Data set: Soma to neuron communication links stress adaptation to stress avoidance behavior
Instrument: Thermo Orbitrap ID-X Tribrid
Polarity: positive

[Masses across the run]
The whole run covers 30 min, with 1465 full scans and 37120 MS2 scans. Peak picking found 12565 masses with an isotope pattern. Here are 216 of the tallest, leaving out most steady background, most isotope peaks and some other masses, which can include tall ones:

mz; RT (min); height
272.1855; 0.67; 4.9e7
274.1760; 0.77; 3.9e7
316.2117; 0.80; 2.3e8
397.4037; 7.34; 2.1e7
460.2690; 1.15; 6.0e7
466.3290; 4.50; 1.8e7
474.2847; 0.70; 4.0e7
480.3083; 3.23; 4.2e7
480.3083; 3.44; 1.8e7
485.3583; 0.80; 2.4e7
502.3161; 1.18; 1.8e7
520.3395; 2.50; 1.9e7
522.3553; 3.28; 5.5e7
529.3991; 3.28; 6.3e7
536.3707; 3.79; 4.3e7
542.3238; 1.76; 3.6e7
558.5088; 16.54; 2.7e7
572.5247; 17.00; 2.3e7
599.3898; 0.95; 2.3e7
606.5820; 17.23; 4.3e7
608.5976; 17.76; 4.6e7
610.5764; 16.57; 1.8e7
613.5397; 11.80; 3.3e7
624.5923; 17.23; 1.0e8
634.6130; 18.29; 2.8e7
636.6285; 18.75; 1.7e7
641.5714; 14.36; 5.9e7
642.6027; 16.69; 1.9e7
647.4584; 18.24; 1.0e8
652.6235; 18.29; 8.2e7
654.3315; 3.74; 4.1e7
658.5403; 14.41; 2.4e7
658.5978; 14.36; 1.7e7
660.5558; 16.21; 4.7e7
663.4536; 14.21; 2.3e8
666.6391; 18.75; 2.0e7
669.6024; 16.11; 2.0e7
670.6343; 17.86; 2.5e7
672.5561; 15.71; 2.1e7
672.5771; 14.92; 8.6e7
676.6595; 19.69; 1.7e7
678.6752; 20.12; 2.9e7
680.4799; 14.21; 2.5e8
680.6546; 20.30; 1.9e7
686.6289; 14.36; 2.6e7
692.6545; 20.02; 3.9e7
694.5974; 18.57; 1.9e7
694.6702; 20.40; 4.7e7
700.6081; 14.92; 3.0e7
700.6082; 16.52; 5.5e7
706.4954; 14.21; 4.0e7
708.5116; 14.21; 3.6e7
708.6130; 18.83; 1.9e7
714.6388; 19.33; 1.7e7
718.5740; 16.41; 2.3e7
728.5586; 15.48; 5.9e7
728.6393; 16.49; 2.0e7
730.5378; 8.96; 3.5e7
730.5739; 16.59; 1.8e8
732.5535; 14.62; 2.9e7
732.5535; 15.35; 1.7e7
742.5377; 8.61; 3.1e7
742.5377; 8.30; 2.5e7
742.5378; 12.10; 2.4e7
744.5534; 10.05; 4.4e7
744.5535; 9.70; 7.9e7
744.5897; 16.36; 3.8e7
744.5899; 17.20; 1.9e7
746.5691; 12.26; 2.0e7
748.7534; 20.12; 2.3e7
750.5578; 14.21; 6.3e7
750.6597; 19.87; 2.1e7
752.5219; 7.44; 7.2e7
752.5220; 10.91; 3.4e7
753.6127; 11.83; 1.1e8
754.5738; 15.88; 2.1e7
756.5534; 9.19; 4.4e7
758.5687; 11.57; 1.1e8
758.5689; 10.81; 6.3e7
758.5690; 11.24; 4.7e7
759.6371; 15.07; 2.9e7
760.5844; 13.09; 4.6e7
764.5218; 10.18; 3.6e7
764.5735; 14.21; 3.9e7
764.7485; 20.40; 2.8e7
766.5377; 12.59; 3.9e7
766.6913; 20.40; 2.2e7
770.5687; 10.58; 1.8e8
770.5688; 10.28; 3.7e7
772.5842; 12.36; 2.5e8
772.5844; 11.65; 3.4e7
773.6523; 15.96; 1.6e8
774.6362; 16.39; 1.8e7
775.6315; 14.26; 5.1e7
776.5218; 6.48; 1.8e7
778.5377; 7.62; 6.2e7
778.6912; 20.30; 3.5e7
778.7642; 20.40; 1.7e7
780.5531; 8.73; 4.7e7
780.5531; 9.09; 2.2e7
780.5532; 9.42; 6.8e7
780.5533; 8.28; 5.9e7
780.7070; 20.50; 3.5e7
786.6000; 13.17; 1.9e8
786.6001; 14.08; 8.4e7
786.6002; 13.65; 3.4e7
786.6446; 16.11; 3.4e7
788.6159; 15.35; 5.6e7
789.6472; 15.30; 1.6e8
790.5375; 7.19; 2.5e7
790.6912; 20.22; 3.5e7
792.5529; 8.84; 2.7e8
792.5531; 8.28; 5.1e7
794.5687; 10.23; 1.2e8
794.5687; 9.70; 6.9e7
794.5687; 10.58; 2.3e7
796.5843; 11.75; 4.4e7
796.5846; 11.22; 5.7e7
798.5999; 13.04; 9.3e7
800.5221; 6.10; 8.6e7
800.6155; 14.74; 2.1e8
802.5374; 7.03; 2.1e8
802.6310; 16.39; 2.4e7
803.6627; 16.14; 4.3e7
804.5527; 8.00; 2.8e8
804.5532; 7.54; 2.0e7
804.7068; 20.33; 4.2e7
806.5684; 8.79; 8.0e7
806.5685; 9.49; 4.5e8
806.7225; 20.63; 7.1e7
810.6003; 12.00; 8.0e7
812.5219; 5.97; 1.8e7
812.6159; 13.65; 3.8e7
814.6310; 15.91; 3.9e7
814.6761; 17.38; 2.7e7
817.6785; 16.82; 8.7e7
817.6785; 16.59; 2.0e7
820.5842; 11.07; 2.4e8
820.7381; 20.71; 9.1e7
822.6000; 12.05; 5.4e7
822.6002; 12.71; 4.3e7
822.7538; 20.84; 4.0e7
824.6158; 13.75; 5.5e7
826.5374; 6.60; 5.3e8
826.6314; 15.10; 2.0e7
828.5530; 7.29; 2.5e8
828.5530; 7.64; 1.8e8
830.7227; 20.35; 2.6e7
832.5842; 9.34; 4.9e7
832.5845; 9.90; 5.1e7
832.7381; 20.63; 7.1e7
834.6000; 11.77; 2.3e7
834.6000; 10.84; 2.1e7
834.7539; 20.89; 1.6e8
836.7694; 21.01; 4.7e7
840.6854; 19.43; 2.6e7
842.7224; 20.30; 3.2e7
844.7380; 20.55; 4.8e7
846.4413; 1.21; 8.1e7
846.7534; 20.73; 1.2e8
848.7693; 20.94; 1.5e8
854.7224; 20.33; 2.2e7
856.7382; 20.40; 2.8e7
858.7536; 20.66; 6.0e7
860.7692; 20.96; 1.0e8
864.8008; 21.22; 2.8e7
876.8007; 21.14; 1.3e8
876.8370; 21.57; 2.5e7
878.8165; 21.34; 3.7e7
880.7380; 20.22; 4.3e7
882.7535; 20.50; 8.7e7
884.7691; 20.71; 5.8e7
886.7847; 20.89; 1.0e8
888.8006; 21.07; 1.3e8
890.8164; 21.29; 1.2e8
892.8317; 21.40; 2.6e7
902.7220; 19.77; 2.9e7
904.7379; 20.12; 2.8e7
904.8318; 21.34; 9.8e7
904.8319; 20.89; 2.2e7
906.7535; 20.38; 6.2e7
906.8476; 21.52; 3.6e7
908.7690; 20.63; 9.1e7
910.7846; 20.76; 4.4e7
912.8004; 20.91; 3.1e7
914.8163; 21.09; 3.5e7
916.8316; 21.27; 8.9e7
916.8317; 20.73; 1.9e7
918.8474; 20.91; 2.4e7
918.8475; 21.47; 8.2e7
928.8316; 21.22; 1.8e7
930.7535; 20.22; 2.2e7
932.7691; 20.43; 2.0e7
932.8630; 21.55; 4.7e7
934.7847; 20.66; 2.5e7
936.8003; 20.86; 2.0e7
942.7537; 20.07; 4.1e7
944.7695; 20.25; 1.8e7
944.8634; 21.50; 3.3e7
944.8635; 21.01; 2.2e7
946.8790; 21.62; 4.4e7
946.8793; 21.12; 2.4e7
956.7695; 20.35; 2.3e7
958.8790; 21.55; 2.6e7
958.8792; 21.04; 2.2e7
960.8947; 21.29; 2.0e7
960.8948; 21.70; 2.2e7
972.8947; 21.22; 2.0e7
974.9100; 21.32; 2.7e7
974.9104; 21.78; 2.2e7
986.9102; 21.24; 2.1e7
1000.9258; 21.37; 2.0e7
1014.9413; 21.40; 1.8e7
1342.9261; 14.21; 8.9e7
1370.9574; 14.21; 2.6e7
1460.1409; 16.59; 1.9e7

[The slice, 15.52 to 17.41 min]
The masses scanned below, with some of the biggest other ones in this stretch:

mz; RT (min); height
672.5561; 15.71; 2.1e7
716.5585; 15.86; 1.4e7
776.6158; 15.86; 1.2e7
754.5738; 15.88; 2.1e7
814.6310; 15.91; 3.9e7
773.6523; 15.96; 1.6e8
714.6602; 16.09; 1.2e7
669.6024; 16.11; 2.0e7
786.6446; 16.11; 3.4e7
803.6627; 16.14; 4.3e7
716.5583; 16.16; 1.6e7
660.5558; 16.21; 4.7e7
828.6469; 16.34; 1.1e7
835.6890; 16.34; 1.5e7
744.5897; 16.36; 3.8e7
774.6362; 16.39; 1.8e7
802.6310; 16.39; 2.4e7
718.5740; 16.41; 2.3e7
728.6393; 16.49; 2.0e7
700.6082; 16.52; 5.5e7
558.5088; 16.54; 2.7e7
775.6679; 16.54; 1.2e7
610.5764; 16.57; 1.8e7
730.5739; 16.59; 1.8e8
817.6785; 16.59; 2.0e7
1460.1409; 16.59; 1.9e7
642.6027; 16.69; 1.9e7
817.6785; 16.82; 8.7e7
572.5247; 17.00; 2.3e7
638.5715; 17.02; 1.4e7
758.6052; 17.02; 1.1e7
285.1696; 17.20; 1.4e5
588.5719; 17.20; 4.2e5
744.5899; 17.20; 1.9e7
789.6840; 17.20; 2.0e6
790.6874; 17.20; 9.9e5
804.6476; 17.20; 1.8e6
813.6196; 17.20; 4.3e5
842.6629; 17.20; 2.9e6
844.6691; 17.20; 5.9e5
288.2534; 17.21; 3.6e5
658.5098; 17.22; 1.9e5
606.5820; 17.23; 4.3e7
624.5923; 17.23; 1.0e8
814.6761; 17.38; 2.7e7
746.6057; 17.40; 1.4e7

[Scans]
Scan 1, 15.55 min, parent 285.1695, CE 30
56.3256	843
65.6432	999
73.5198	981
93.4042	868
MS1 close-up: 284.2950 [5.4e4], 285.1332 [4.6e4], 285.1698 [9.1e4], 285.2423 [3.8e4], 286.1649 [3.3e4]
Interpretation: Ion formula C15H25O5+; adduct and structure open. Another ion of the same compound would help confirm this. Much of the strong signal is not assigned to this ion. The spectrum may be mixed.

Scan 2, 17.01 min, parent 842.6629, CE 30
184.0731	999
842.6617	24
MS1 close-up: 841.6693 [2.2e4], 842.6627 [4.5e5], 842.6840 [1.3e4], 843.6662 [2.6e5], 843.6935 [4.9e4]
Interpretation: Likely formula C48H92NO8P ([M+H]+, ion C48H93NO8P+). Class: Glycerophospholipids.
Peak assignments: 184.0731 C5H15NO4P+; 842.6617 C48H93NO8P+ precursor

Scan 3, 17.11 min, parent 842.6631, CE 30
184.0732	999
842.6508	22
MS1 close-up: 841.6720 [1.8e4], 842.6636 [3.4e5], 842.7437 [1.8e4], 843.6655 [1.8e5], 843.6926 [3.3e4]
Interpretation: PC 40:2, C48H92NO8P, [M+H]+; phosphatidylcholine by its class-specific fragments. Only the total of carbons and double bonds is known.
Peak assignments: 184.0732 C5H15NO4P+

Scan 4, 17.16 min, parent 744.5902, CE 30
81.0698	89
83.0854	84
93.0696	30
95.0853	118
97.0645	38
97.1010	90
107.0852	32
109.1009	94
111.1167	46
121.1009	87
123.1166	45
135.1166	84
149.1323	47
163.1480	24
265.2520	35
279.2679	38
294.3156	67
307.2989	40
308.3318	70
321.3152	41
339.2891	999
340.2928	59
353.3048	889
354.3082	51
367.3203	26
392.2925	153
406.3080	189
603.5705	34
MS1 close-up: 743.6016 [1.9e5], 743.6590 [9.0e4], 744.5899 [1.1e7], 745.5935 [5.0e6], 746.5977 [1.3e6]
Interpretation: Likely formula C42H82NO7P ([M+H]+, ion C42H83NO7P+). Class: Glycerophospholipids.
Peak assignments: 81.0698 C6H9+; 83.0854 C6H11+; 95.0853 C7H11+; 97.1010 C7H13+; 109.1009 C8H13+; 111.1167 C8H15+; 121.1009 C9H13+; 123.1166 C9H15+; 135.1166 C10H15+; 149.1323 C11H17+; 294.3156 C20H40N+; 321.3152 C22H41O+; 339.2891 C21H39O3+; 353.3048 C22H41O3+; 392.2925 C20H43NO4P+; 406.3080 C21H45NO4P+

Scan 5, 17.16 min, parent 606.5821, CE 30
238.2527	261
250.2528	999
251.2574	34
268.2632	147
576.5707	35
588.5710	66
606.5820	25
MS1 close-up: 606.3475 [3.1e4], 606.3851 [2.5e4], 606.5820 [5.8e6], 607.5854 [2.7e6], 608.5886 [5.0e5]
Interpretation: Ion formula C39H76NO3+; adduct and structure open. Class: Sphingolipids.
Peak assignments: 238.2527 C16H32N+; 250.2528 C17H32N+; 268.2632 C17H34NO+; 588.5710 C39H74NO2+ (loss of H2O); 606.5820 C39H76NO3+ precursor

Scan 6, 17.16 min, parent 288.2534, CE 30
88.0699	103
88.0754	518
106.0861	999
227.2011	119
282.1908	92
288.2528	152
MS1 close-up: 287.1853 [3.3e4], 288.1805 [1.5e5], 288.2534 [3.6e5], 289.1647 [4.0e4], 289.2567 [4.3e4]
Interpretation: [M+H]+ of C16H33NO3: Lauryl diethanolamide, CCCCCCCCCCCC(=O)N(CCO)CCO, or an isomer much like it. Class: Fatty Acyls.
Possible structures for C16H33NO3 [M+H]+ (probability): Lauryl diethanolamide, CCCCCCCCCCCC(=O)N(CCO)CCO 0.16; none of these 0.84
Peak assignments: 88.0754 C4H10NO+; 106.0861 C4H12NO2+; 288.2528 C16H34NO3+ precursor

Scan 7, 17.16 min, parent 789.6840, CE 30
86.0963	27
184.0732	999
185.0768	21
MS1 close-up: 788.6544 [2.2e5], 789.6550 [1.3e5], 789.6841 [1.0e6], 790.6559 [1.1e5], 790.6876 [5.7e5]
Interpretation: Lipid: SM 40:0;O2 (C45H93N2O6P, [M+H]+).
Peak assignments: 184.0732 C5H15NO4P+

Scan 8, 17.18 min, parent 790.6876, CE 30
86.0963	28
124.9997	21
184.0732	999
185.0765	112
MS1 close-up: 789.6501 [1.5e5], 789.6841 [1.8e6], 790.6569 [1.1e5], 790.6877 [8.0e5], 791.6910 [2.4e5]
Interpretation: Lipid SM 40:0;O2 (C45H93N2O6P, [M+H]+); chains and positions are not fixed. What was isolated is the M+1 isotope of that ion.

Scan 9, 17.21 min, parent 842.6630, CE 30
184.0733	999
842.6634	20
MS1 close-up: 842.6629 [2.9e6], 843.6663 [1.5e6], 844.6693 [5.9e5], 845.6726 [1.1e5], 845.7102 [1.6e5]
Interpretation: Likely formula C48H92NO8P ([M+H]+, ion C48H93NO8P+). Class: Glycerophospholipids.
Peak assignments: 184.0733 C5H15NO4P+; 842.6634 C48H93NO8P+ precursor

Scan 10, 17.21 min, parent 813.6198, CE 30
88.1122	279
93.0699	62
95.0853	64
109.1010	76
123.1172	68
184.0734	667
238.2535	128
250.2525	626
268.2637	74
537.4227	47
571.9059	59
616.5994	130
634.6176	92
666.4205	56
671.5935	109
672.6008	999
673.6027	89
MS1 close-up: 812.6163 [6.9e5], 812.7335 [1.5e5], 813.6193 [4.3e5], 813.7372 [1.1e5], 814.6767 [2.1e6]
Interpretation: Ion formula C46H87NO8P+; adduct and structure open. Class: Glycerophospholipids. What was isolated is the M+1 isotope of that ion.

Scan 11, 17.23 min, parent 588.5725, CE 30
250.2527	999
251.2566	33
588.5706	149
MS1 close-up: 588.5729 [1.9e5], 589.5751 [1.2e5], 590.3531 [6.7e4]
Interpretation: Lipid Cer 39:2;O2 (C39H75NO3, [M+H-H2O]+); chains and positions are not fixed.
Peak assignments: 250.2527 C17H32N+; 588.5706 C39H74NO2+ precursor

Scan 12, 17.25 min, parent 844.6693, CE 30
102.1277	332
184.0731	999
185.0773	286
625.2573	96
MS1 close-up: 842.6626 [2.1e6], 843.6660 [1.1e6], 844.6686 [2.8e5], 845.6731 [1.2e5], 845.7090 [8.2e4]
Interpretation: Tentatively the lipid PC 40:2 (C48H92NO8P, [M+H]+). What was isolated is the M+2 isotope of that ion.

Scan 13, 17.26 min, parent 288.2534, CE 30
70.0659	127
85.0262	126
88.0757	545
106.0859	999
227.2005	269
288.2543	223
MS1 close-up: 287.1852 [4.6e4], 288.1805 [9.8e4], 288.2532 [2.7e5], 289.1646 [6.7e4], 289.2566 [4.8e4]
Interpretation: [M+H]+ of C16H33NO3: Lauryl diethanolamide, CCCCCCCCCCCC(=O)N(CCO)CCO, or an isomer much like it. Class: Fatty Acyls.
Possible structures for C16H33NO3 [M+H]+ (probability): Lauryl diethanolamide, CCCCCCCCCCCC(=O)N(CCO)CCO 0.16; none of these 0.84
Peak assignments: 70.0659 C4H8N+; 88.0757 C4H10NO+; 106.0859 C4H12NO2+; 227.2005 C14H27O2+ (loss of C2H7NO); 288.2543 C16H34NO3+ precursor

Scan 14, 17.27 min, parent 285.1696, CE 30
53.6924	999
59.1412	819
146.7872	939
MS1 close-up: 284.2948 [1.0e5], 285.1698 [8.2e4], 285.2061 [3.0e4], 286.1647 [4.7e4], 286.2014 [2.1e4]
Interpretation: Tentative composition C15H25O5+. Another ion of the same compound would help confirm this. Much of the strong signal is not assigned to this ion.

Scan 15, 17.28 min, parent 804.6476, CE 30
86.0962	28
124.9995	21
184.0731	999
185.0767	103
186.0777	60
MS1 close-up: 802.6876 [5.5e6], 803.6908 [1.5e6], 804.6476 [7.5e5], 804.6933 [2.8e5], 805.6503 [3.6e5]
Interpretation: Level 3: PC 37:0 | C45H90NO8P | [M+H]+.
Peak assignments: 184.0731 C5H15NO4P+

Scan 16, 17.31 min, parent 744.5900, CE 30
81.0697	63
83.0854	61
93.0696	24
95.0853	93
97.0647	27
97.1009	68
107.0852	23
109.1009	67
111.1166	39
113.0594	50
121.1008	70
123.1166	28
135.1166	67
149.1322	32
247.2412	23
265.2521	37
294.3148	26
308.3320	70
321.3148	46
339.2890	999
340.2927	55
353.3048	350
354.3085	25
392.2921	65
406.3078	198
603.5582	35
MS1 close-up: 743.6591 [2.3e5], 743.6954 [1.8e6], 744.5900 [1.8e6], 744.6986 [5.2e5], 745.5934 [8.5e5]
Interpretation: Likely formula C42H82NO7P ([M+H]+, ion C42H83NO7P+). Class: Glycerophospholipids.
Peak assignments: 81.0697 C6H9+; 83.0854 C6H11+; 95.0853 C7H11+; 97.1009 C7H13+; 109.1009 C8H13+; 113.0594 C6H9O2+; 121.1008 C9H13+; 135.1166 C10H15+; 321.3148 C22H41O+; 339.2890 C21H39O3+; 353.3048 C22H41O3+; 392.2921 C20H43NO4P+; 406.3078 C21H45NO4P+

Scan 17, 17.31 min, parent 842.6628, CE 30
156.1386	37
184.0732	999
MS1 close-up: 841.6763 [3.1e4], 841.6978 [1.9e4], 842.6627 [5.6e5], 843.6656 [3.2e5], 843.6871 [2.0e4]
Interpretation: Fragments are those of a phosphatidylcholine. Mass fits PC 40:2, C48H92NO8P, as [M+H]+. Sum composition; the individual chains are not resolved.
Peak assignments: 184.0732 C5H15NO4P+

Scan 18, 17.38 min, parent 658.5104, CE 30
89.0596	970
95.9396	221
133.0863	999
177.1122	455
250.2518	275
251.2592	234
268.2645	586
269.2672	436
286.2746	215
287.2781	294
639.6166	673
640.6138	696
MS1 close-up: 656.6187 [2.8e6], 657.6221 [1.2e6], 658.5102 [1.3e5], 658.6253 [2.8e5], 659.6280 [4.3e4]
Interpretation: Tentative composition C33H72NO11+. This scan alone may not settle the call. The spectrum may be mixed.

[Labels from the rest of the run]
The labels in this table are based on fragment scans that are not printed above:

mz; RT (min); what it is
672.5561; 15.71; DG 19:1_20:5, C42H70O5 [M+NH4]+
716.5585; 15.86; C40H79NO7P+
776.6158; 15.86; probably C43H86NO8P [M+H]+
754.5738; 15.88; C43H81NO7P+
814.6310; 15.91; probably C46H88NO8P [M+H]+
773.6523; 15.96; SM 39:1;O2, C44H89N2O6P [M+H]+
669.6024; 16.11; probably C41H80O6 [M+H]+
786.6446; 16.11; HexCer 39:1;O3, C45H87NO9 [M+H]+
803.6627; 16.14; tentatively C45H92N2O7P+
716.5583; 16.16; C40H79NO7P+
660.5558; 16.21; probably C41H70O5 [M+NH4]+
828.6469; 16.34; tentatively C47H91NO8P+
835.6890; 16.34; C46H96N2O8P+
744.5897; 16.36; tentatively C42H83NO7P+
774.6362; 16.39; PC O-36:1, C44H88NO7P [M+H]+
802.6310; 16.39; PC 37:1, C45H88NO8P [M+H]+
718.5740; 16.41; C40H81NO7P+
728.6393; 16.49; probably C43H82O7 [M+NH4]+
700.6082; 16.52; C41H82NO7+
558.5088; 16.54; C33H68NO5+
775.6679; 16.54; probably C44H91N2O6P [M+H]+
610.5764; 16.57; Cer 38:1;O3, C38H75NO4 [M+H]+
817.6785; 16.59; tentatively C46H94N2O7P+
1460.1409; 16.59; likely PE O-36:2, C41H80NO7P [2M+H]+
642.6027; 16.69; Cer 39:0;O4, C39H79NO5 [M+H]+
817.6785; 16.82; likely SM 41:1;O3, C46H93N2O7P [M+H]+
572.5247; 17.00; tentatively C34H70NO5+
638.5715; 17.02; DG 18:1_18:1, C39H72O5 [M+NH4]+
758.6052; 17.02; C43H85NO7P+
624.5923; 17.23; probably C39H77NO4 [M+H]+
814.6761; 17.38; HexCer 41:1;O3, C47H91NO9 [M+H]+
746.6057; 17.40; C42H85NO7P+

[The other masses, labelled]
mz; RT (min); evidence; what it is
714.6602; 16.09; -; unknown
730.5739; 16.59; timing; probably [M+H]+ of the molecule that gives 1460.1409 (likely PE O-36:2)
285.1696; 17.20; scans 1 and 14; probably C15H25O5+ (the spectrum may be mixed)
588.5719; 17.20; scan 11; Cer 39:2;O2, C39H75NO3 [M+H-H2O]+
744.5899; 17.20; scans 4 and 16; probably C42H82NO7P [M+H]+
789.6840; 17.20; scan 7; SM 40:0;O2, C45H93N2O6P [M+H]+
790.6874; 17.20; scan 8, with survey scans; probably an isotope peak of 789.6840
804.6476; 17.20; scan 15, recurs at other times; PC 37:0, C45H90NO8P [M+H]+ (perhaps background, or a peak's tail)
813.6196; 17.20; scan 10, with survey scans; probably an isotope peak of 812.6163
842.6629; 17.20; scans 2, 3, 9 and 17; PC 40:2, C48H92NO8P [M+H]+
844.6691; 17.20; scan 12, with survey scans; probably an isotope peak of 842.6629
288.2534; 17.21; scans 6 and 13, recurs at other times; Lauryl diethanolamide or an isomer, C16H33NO3 [M+H]+, usually a lab contaminant (perhaps background, or a peak's tail)
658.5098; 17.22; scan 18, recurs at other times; tentatively C33H72NO11+ (the spectrum may be mixed) (perhaps background, or a peak's tail)
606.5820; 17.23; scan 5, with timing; probably [M+H]+ of the molecule that gives 588.5719 (Cer 39:2;O2)

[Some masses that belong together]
- At 16.59 min, 2 masses probably come from one molecule, likely PE O-36:2 (C41H80NO7P): 1460.1409 [2M+H]+ and 730.5739 [M+H]+.
- At 17.20 min, 2 masses probably come from one molecule, Cer 39:2;O2 (C39H75NO3): 588.5719 [M+H-H2O]+ and 606.5820 [M+H]+.